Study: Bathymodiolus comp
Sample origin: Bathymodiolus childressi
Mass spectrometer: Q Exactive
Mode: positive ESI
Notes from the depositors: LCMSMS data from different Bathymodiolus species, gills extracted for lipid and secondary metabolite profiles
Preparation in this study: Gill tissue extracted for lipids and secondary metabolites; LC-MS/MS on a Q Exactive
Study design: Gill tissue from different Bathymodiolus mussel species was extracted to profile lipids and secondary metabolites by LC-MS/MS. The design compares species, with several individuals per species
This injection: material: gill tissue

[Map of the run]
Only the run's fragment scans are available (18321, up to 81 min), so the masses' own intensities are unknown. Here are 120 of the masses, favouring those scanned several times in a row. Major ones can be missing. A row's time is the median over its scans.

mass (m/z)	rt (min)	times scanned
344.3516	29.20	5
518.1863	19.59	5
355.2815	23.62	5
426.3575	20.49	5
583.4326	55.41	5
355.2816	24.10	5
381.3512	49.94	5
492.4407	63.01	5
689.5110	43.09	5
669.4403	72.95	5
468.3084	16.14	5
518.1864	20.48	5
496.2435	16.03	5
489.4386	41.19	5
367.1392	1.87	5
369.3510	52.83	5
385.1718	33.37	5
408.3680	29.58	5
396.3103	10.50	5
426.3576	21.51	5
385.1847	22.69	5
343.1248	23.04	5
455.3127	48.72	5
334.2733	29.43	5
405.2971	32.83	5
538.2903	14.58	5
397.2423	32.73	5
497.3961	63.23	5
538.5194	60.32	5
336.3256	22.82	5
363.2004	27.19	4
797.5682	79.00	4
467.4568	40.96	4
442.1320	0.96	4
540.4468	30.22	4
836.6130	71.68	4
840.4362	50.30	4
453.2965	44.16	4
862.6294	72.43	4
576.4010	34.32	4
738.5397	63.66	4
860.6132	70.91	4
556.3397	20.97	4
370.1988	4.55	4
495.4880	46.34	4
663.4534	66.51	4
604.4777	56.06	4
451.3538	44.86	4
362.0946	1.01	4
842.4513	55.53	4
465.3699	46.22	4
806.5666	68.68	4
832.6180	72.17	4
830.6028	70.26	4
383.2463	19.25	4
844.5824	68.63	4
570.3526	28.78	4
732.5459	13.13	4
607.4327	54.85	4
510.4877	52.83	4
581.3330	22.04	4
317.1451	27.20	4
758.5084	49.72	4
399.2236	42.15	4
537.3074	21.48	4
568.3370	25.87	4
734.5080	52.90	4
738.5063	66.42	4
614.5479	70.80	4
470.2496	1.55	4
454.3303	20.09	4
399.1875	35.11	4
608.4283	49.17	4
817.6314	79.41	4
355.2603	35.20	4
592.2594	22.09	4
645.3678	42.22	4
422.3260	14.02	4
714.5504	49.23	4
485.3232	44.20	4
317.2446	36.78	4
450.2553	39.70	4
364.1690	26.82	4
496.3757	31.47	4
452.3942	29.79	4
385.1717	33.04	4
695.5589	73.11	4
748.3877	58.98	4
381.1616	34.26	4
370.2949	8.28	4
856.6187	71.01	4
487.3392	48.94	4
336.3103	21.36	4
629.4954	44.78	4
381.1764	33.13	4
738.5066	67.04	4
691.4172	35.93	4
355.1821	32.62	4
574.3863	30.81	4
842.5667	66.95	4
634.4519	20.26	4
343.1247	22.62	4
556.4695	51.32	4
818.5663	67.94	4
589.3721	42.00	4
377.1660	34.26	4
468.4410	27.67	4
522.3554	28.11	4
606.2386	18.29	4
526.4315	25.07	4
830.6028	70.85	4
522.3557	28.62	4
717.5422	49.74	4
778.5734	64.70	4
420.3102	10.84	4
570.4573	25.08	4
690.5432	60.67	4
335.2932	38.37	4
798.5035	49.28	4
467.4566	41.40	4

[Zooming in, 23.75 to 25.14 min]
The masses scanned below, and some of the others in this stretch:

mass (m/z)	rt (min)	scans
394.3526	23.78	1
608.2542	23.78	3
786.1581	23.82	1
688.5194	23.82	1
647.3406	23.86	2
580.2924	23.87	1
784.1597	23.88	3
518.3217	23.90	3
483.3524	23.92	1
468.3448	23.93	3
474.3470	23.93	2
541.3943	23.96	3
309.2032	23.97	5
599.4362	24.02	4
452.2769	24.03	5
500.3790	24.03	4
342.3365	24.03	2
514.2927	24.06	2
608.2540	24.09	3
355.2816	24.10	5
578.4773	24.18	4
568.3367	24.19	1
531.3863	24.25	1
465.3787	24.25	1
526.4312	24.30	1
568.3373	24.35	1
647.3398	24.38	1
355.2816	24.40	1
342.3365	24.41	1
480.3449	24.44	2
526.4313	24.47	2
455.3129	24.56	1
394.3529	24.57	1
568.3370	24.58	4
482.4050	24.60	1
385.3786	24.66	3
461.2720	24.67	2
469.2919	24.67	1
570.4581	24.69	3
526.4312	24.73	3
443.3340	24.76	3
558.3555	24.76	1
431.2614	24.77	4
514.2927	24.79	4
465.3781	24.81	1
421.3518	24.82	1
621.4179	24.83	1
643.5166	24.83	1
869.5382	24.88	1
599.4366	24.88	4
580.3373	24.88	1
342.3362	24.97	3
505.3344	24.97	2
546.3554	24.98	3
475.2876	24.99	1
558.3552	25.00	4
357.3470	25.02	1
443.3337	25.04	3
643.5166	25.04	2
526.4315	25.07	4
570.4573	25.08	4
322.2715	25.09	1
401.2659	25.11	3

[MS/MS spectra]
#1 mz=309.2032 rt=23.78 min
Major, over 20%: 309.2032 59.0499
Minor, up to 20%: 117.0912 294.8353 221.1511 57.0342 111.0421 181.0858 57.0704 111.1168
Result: Tentatively 2,2,4-Trimethyl-1,3-pentadienol diisobutyrate, CC(C)C(=O)OCC(C)(C)C(OC(=O)C(C)C)C(C)C (C16H30O4, [M+Na]+).
Possible structures for C16H30O4 [M+Na]+ (probability): 2,2,4-Trimethyl-1,3-pentadienol diisobutyrate, CC(C)C(=O)OCC(C)(C)C(OC(=O)C(C)C)C(C)C 0.52; none of these 0.48
Assigned peaks: 57.0342 = C3H5O+; 57.0704 = C4H9+; 59.0499 = C3H7O+; 111.0421 = C4H8NaO2+; 111.1168 = C8H15+; 117.0912 = C6H13O2+; 221.1511 = C12H22NaO2+ (C4H8O2 lost); 309.2032 = C16H30NaO4+ precursor

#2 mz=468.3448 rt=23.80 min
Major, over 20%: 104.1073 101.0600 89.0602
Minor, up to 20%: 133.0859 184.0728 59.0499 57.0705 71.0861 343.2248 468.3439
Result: Probably LPC O-15:0, C23H50NO6P, as [M+H]+.
Assigned peaks: 57.0705 = C4H9+; 59.0499 = C3H7O+; 71.0861 = C5H11+; 101.0600 = C5H9O2+; 104.1073 = C5H14NO+; 184.0728 = C5H15NO4P+; 343.2248 = C15H36O6P+; 468.3439 = C23H51NO6P+ precursor

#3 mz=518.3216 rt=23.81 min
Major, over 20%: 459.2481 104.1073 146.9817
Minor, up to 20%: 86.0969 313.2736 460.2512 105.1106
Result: LPC 16:0, C24H50NO7P, [M+Na]+ (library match). The spectrum gives chain length, not branching or attachment site.
Assigned peaks: 86.0969 = C5H12N+; 104.1073 = C5H14NO+; 146.9817 = C2H5NaO4P+; 313.2736 = C19H37O3+; 459.2481 = C21H41NaO7P+ (C3H9N lost)

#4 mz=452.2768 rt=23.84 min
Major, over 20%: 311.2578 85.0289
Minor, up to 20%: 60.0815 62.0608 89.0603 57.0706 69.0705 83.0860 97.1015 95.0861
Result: [M+H]+ of LPE 16:1, C21H42NO7P (rule-based lipid annotation). Double-bond position and branching are not determined.
Assigned peaks: 57.0706 = C4H9+; 62.0608 = C2H8NO+; 69.0705 = C5H9+; 83.0860 = C6H11+; 85.0289 = C4H5O2+; 89.0603 = C4H9O2+; 95.0861 = C7H11+; 97.1015 = C7H13+; 311.2578 = C19H35O3+

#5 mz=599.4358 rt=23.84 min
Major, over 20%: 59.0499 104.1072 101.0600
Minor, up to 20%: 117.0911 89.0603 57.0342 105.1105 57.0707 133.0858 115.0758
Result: [M+H]+ of C30H62O11; a weak lead is CC(O)COC(C)COC(C)COC(C)COC(C)COCC(C)OCC(C)OCC(C)OCC(C)OCC(C)O or something close to it. Likely class: Organooxygen compounds.
Assigned peaks: 57.0342 = C3H5O+; 59.0499 = C3H7O+; 89.0603 = C4H9O2+; 101.0600 = C5H9O2+; 117.0911 = C6H13O2+

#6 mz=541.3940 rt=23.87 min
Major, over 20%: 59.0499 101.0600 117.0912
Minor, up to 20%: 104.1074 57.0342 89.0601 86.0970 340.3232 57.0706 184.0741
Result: Tentatively PPG (9), CC(O)COC(C)COC(C)COC(C)COC(C)COC(C)COC(C)COC(C)COC(C)CO (C27H56O10, [M+H]+).
Possible structures for C27H56O10 [M+H]+ (probability): PPG (9), CC(O)COC(C)COC(C)COC(C)COC(C)COC(C)COC(C)COC(C)COC(C)CO 0.63; none of these 0.37
Assigned peaks: 57.0342 = C3H5O+; 57.0706 = C4H9+; 59.0499 = C3H7O+; 89.0601 = C4H9O2+; 101.0600 = C5H9O2+; 117.0912 = C6H13O2+

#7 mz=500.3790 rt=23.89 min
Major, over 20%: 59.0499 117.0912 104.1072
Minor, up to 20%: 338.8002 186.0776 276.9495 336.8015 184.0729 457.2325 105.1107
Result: Ion formula C24H54NO9+; adduct and structure open. Likely class: Organooxygen compounds.
Assigned peaks: 59.0499 = C3H7O+; 117.0912 = C6H13O2+; 186.0776 = C8H12NO4+

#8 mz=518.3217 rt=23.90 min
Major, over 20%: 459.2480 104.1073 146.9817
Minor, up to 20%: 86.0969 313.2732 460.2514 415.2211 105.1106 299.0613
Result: C24H50NO7P, seen as [M+Na]+: LPC 16:0.
Assigned peaks: 86.0969 = C5H12N+; 104.1073 = C5H14NO+; 146.9817 = C2H5NaO4P+; 459.2480 = C21H41NaO7P+ (C3H9N lost)

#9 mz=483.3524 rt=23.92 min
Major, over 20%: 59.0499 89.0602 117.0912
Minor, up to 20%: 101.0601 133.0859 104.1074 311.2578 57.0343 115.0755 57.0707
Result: Formula C24H50O9, ion [M+H]+. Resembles PPG (8) (CC(O)COC(C)COC(C)COC(C)COC(C)COC(C)COC(C)COC(C)CO) but not peak for peak; possibly an isomer.
Assigned peaks: 57.0343 = C3H5O+; 59.0499 = C3H7O+; 115.0755 = C6H11O2+; 117.0912 = C6H13O2+

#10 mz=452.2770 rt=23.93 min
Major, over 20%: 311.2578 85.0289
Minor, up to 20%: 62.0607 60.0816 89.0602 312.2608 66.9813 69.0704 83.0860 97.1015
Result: LPE 16:1, C21H42NO7P, [M+H]+; lysophosphatidylethanolamine by its class-specific fragments.
Assigned peaks: 62.0607 = C2H8NO+; 69.0704 = C5H9+; 83.0860 = C6H11+; 85.0289 = C4H5O2+; 89.0602 = C4H9O2+; 97.1015 = C7H13+

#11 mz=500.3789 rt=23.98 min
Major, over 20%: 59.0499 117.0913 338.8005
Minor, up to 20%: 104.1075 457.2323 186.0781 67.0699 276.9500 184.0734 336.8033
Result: PPG (8), CC(O)COC(C)COC(C)COC(C)COC(C)COC(C)COC(C)COC(C)CO or a close isomer (C24H50O9, [M+NH4]+).
Possible structures for C24H50O9 [M+NH4]+ (probability): PPG (8), CC(O)COC(C)COC(C)COC(C)COC(C)COC(C)COC(C)COC(C)CO 0.35; CC(O)COC(C)COC(C)COC(C)COCC(C)OCC(C)OCC(C)OCC(C)O 0.10; none of these 0.55
Assigned peaks: 59.0499 = C3H7O+; 117.0913 = C6H13O2+

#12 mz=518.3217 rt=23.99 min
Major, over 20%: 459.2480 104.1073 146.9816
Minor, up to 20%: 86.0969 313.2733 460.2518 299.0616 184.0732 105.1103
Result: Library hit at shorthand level: LPC 16:0 | C24H50NO7P | [M+Na]+.
Assigned peaks: 86.0969 = C5H12N+; 104.1073 = C5H14NO+; 146.9816 = C2H5NaO4P+; 459.2480 = C21H41NaO7P+ (C3H9N lost)

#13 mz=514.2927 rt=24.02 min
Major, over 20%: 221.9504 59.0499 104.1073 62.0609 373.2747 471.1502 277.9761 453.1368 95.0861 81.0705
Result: [M+H]+ of LPE 21:5, C26H44NO7P (rule-based lipid annotation).
Assigned peaks: 59.0499 = C3H7O+; 62.0609 = C2H8NO+; 81.0705 = C6H9+; 95.0861 = C7H11+; 373.2747 = C24H37O3+

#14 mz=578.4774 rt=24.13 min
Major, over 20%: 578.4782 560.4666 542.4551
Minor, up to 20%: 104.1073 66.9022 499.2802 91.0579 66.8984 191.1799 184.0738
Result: Likely formula C35H63NO5 ([M+H]+, ion C35H64NO5+).

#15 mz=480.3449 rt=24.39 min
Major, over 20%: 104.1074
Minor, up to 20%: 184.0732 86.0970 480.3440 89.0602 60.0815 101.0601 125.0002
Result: Ion formula C24H51NO6P+; adduct and structure open.
Assigned peaks: 86.0970 = C5H12N+; 104.1074 = C5H14NO+; 184.0732 = C5H15NO4P+; 480.3440 = C24H51NO6P+ precursor

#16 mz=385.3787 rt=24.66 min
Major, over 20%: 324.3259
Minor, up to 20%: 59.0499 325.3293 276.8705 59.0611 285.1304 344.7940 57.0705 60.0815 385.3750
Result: Ion formula probably C23H49N2O2+.
Possible structures for C23H48N2O2 [M+H]+ (probability): N,N-dimethyl-3-(octadecanoylamino)propan-1-amine oxide, CCCCCCCCCCCCCCCCCC(=O)NCCC[N+](C)(C)[O-] 0.16; N,N-dimethyl-1-(octadecanoylamino)propan-1-amine oxide, CCCCCCCCCCCCCCCCCC(=O)NC(CC)[N+](C)(C)[O-] 0.04; none of these 0.80
Assigned peaks: 59.0499 = C3H7O+; 324.3259 = C21H42NO+ (C2H7NO lost)

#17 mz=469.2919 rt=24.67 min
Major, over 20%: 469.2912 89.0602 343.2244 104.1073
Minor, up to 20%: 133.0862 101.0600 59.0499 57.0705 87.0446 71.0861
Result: Fragments with one fitting formula: 133.0862 C6H13O3+, 104.1073 C5H14NO+, 101.0600 C5H9O2+, 89.0602 C4H9O2+, 87.0446 C4H7O2+, 71.0861 C5H11+, 57.0705 C4H9+. Possible markers: 133.0862 (polyethylene glycol unit), 104.1073 (choline), 89.0602 (polyethylene glycol unit).

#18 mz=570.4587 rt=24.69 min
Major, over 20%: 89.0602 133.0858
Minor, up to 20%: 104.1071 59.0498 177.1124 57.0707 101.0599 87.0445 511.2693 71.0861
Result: Ion formula probably C29H64NO9+.
Possible structures for C29H60O9 [M+NH4]+ (probability): CCCCCCCCCCCCCOCCOCCOCCOCCOCCOCCOCCOCCO 0.13; CCCCCCCCCCCCOCC(C)OCCOCCOCCOCCOCCOCCOCCO 0.04; none of these 0.83
Assigned peaks: 57.0707 = C4H9+; 59.0498 = C3H7O+; 71.0861 = C5H11+; 87.0445 = C4H7O2+; 89.0602 = C4H9O2+; 101.0599 = C5H9O2+; 133.0858 = C6H13O3+; 177.1124 = C8H17O4+

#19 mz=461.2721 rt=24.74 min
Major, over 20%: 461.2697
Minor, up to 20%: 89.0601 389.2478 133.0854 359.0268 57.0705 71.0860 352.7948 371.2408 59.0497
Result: Fragments with one fitting formula: 89.0601 C4H9O2+, 71.0860 C5H11+, 59.0497 C3H7O+, 57.0705 C4H9+. Possible markers: 89.0601 (polyethylene glycol unit).

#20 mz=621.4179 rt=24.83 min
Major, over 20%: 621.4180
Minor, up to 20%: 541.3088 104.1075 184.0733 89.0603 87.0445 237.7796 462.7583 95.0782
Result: Ion formula C30H62NaO11+; adduct and structure open. This ion alone may not settle the call.

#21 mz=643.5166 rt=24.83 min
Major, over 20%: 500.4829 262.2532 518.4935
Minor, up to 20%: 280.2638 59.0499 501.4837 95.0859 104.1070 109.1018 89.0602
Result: [M+H]+ of C36H71N2O5P; a weak lead is CCCCCCCCCC=CCCC=CC(O)C(COP(=O)(O)CCN)NC(=O)CCCCCCCCCCCCCCC or something close to it.
Possible structures for C36H71N2O5P [M+H]+ (probability): CCCCCCCCCC=CCCC=CC(O)C(COP(=O)(O)CCN)NC(=O)CCCCCCCCCCCCCCC 0.37; none of these 0.63
Assigned peaks: 59.0499 = C3H7O+; 95.0859 = C7H11+; 104.1070 = C5H14NO+; 109.1018 = C8H13+; 262.2532 = C18H32N+; 280.2638 = C18H34NO+; 500.4829 = C34H62NO+; 518.4935 = C34H64NO2+

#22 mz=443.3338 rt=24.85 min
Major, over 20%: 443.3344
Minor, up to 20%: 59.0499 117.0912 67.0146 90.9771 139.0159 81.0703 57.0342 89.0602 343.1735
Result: Ion formula probably C23H48NaO6+.
Possible structures for C23H48O6 [M+Na]+ (probability): CCCCCCCCOC(C)COC(C)COC(C)COC(C)COC(C)CO 0.09; CCCCCCCCOCC(C)OCC(C)OCC(C)OCC(C)OCC(C)O (in silico) 0.07; CCCCOCC(C)OCC(C)OCC(C)OCC(C)OCC(C)OCCCC 0.04; none of these 0.80
Assigned peaks: 57.0342 = C3H5O+; 59.0499 = C3H7O+; 81.0703 = C6H9+; 117.0912 = C6H13O2+; 443.3344 = C23H48NaO6+ precursor

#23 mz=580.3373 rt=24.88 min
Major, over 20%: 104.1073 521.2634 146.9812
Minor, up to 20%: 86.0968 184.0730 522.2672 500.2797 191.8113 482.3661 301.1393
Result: A weak lead: LPC 21:4, C29H52NO7P, [M+Na]+.
Assigned peaks: 86.0968 = C5H12N+; 104.1073 = C5H14NO+; 146.9812 = C2H5NaO4P+; 500.2797 = C25H43NO7P+ (C4H9Na lost); 521.2634 = C26H43NaO7P+ (C3H9N lost)

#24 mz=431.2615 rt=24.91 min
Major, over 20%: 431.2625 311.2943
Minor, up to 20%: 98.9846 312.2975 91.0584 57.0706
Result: Ion formula probably C20H40NaO8+. This ion alone may not settle the call.

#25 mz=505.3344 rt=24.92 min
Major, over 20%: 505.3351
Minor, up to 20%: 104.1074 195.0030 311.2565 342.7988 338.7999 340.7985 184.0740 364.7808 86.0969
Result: Fragments with one fitting formula: 104.1074 C5H14NO+, 86.0969 C5H12N+. Possible markers: 104.1074 (choline).

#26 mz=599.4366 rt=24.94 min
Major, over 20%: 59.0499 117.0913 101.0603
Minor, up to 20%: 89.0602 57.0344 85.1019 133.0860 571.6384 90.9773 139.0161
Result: [M+H]+ of C30H62O11; a weak lead is CC(O)COC(C)COC(C)COC(C)COC(C)COCC(C)OCC(C)OCC(C)OCC(C)OCC(C)O or something close to it.
Assigned peaks: 57.0344 = C3H5O+; 59.0499 = C3H7O+; 85.1019 = C6H13+; 89.0602 = C4H9O2+; 101.0603 = C5H9O2+; 117.0913 = C6H13O2+; 133.0860 = C6H13O3+

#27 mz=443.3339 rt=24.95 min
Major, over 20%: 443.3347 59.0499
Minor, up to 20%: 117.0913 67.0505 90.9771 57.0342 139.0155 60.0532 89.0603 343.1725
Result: Ion formula probably C23H48NaO6+.
Possible structures for C23H48O6 [M+Na]+ (probability): CCCCCCCCOC(C)COC(C)COC(C)COC(C)COC(C)CO 0.09; CCCCCCCCOCC(C)OCC(C)OCC(C)OCC(C)OCC(C)O (in silico) 0.07; CCCCOCC(C)OCC(C)OCC(C)OCC(C)OCC(C)OCCCC 0.04; none of these 0.80
Assigned peaks: 57.0342 = C3H5O+; 59.0499 = C3H7O+; 117.0913 = C6H13O2+; 443.3347 = C23H48NaO6+ precursor

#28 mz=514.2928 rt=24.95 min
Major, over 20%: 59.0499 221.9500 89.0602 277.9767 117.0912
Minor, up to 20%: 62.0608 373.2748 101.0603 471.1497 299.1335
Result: Neutral losses: C2H8NO4P to 373.2748. Fragments with one fitting formula: 117.0912 C6H13O2+, 101.0603 C5H9O2+, 89.0602 C4H9O2+, 62.0608 C2H8NO+. Possible markers: 89.0602 (polyethylene glycol unit).

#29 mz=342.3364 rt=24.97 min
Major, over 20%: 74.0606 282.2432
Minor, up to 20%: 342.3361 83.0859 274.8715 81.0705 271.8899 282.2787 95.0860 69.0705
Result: Likely formula C21H43NO2 ([M+H]+, ion C21H44NO2+).
Assigned peaks: 74.0606 = C3H8NO+; 83.0859 = C6H11+; 342.3361 = C21H44NO2+ precursor

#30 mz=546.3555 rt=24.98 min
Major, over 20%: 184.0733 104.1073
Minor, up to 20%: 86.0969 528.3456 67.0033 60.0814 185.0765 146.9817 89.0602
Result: Probably LPC 20:3, C28H52NO7P, as [M+H]+.
Assigned peaks: 86.0969 = C5H12N+; 104.1073 = C5H14NO+; 184.0733 = C5H15NO4P+; 528.3456 = C28H51NO6P+ (H2O lost)

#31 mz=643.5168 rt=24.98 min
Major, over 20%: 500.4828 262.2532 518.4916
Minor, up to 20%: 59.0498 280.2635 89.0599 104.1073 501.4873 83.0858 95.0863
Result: [M+H]+ of C36H71N2O5P; a weak lead is CCCCCCCCCC=CCCC=CC(O)C(COP(=O)(O)CCN)NC(=O)CCCCCCCCCCCCCCC or something close to it.
Possible structures for C36H71N2O5P [M+H]+ (probability): CCCCCCCCCC=CCCC=CC(O)C(COP(=O)(O)CCN)NC(=O)CCCCCCCCCCCCCCC 0.37; none of these 0.63
Assigned peaks: 59.0498 = C3H7O+; 83.0858 = C6H11+; 95.0863 = C7H11+; 104.1073 = C5H14NO+; 262.2532 = C18H32N+; 280.2635 = C18H34NO+; 500.4828 = C34H62NO+

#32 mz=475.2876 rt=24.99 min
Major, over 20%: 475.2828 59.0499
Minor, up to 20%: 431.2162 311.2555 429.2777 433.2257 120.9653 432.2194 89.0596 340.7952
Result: Fragments with one fitting formula: 89.0596 C4H9O2+, 59.0499 C3H7O+. Possible markers: 89.0596 (polyethylene glycol unit).

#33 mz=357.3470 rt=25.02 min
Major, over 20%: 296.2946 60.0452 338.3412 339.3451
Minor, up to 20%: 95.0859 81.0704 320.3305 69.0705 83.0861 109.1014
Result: Fragments with one fitting formula: 109.1014 C8H13+, 95.0859 C7H11+, 83.0861 C6H11+, 81.0704 C6H9+, 69.0705 C5H9+.

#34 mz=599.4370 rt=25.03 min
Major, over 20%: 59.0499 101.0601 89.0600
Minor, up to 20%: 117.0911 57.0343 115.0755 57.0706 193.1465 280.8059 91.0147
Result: [M+H]+ of C30H62O11; a weak lead is CC(O)COC(C)COC(C)COC(C)COC(C)COCC(C)OCC(C)OCC(C)OCC(C)OCC(C)O or something close to it.
Assigned peaks: 57.0343 = C3H5O+; 57.0706 = C4H9+; 59.0499 = C3H7O+; 89.0600 = C4H9O2+; 101.0601 = C5H9O2+; 115.0755 = C6H11O2+; 117.0911 = C6H13O2+

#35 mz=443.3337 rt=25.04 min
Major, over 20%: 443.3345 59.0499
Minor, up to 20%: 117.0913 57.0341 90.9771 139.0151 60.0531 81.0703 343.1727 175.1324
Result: Ion formula probably C23H48NaO6+.
Possible structures for C23H48O6 [M+Na]+ (probability): CCCCCCCCOC(C)COC(C)COC(C)COC(C)COC(C)CO 0.09; CCCCCCCCOCC(C)OCC(C)OCC(C)OCC(C)OCC(C)O (in silico) 0.07; CCCCOCC(C)OCC(C)OCC(C)OCC(C)OCC(C)OCCCC 0.04; none of these 0.80
Assigned peaks: 57.0341 = C3H5O+; 59.0499 = C3H7O+; 81.0703 = C6H9+; 117.0913 = C6H13O2+; 443.3345 = C23H48NaO6+ precursor

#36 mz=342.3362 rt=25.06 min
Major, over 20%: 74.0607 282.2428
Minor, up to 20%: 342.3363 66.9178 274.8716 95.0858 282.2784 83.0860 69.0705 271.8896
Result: Likely formula C21H43NO2 ([M+H]+, ion C21H44NO2+).
Assigned peaks: 69.0705 = C5H9+; 74.0607 = C3H8NO+; 83.0860 = C6H11+; 95.0858 = C7H11+; 342.3363 = C21H44NO2+ precursor

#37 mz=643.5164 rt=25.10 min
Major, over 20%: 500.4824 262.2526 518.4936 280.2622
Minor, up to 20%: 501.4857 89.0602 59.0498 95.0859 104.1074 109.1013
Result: [M+H]+ of C36H71N2O5P; a weak lead is CCCCCCCCCC=CCCC=CC(O)C(COP(=O)(O)CCN)NC(=O)CCCCCCCCCCCCCCC or something close to it.
Possible structures for C36H71N2O5P [M+H]+ (probability): CCCCCCCCCC=CCCC=CC(O)C(COP(=O)(O)CCN)NC(=O)CCCCCCCCCCCCCCC 0.37; none of these 0.63
Assigned peaks: 59.0498 = C3H7O+; 95.0859 = C7H11+; 104.1074 = C5H14NO+; 109.1013 = C8H13+; 500.4824 = C34H62NO+; 518.4936 = C34H64NO2+

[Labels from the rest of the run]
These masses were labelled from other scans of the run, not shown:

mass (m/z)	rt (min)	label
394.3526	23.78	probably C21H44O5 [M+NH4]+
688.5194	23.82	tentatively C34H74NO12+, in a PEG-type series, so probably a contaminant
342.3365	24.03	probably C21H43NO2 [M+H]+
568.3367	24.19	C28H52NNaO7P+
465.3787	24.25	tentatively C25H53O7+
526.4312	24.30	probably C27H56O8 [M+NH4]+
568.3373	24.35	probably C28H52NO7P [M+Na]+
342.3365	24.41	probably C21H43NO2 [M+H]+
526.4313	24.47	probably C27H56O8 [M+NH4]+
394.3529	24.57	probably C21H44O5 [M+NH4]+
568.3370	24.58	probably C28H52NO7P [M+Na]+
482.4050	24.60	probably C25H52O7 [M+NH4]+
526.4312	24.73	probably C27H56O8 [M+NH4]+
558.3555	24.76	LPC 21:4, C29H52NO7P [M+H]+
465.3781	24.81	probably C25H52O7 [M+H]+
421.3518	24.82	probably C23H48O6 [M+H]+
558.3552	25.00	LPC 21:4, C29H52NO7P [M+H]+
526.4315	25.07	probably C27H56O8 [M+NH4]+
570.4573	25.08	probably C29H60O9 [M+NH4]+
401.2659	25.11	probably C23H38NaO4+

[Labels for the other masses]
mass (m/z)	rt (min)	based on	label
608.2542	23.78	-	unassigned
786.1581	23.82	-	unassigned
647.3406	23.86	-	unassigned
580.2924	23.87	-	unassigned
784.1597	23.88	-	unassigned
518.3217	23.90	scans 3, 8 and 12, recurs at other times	putatively LPC 16:0, C24H50NO7P [M+Na]+ (perhaps background, or a peak's tail)
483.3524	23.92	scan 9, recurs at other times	tentatively PPG (8) or an isomer, C24H50O9 [M+H]+, usually a lab contaminant (perhaps background, or a peak's tail)
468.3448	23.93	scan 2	likely LPC O-15:0, C23H50NO6P [M+H]+
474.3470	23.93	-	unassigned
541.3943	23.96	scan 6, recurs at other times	tentatively PPG (9), C27H56O10 [M+H]+, usually a lab contaminant (perhaps background, or a peak's tail)
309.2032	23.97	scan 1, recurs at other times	tentatively 2,2,4-Trimethyl-1,3-pentadienol diisobutyrate, C16H30O4 [M+Na]+, usually a lab contaminant (perhaps background, or a peak's tail)
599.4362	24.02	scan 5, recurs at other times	tentatively CC(O)COC(C)COC(C)COC(C)COC(C)COCC(C)OCC(C)OCC(C)OCC(C)OCC(C)O or an isomer, C30H62O11 [M+H]+, usually a lab contaminant (perhaps background, or a peak's tail)
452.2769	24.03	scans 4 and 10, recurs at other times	LPE 16:1, C21H42NO7P [M+H]+ (perhaps background, or a peak's tail)
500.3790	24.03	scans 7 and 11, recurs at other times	PPG (8) or an isomer, C24H50O9 [M+NH4]+, usually a lab contaminant (perhaps background, or a peak's tail)
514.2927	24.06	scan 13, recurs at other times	LPE 21:5, C26H44NO7P [M+H]+ (perhaps background, or a peak's tail)
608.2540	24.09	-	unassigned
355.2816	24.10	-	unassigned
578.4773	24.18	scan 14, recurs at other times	probably C35H63NO5 [M+H]+ (perhaps background, or a peak's tail)
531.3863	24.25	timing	probably [M+Na]+ of the molecule that gives 526.4312 (C27H56O8)
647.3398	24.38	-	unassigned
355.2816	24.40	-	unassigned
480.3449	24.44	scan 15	C24H51NO6P+
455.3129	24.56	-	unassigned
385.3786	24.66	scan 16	tentatively C23H49N2O2+
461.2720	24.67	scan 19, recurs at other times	unassigned (perhaps background, or a peak's tail)
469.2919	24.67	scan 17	unassigned
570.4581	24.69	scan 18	tentatively C29H64NO9+
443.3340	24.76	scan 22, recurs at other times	tentatively C23H48NaO6+ (perhaps background, or a peak's tail)
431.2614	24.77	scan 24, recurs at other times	tentatively C20H40NaO8+ (perhaps background, or a peak's tail)
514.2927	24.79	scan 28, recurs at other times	unassigned (perhaps background, or a peak's tail)
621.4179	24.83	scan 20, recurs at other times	probably C30H62NaO11+ (perhaps background, or a peak's tail)
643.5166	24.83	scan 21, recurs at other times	tentatively CCCCCCCCCC=CCCC=CC(O)C(COP(=O)(O)CCN)NC(=O)CCCCCCCCCCCCCCC or an isomer, C36H71N2O5P [M+H]+ (perhaps background, or a peak's tail)
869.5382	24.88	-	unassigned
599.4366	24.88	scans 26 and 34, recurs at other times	tentatively CC(O)COC(C)COC(C)COC(C)COC(C)COCC(C)OCC(C)OCC(C)OCC(C)OCC(C)O or an isomer, C30H62O11 [M+H]+, usually a lab contaminant (perhaps background, or a peak's tail)
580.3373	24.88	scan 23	tentatively LPC 21:4, C29H52NO7P [M+Na]+
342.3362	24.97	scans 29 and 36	probably C21H43NO2 [M+H]+
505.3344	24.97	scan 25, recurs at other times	unassigned (perhaps background, or a peak's tail)
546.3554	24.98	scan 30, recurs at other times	likely LPC 20:3, C28H52NO7P [M+H]+ (perhaps background, or a peak's tail)
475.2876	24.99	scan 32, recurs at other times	unassigned (perhaps background, or a peak's tail)
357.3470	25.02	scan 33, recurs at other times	unassigned (perhaps background, or a peak's tail)
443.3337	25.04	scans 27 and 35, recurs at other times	tentatively C23H48NaO6+ (perhaps background, or a peak's tail)
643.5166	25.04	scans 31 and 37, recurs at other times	tentatively CCCCCCCCCC=CCCC=CC(O)C(COP(=O)(O)CCN)NC(=O)CCCCCCCCCCCCCCC or an isomer, C36H71N2O5P [M+H]+ (perhaps background, or a peak's tail)
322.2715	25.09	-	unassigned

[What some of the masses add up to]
- At 24.30 min, 2 masses probably come from one molecule, C27H56O8: 526.4312 [M+NH4]+ and 531.3863 [M+Na]+.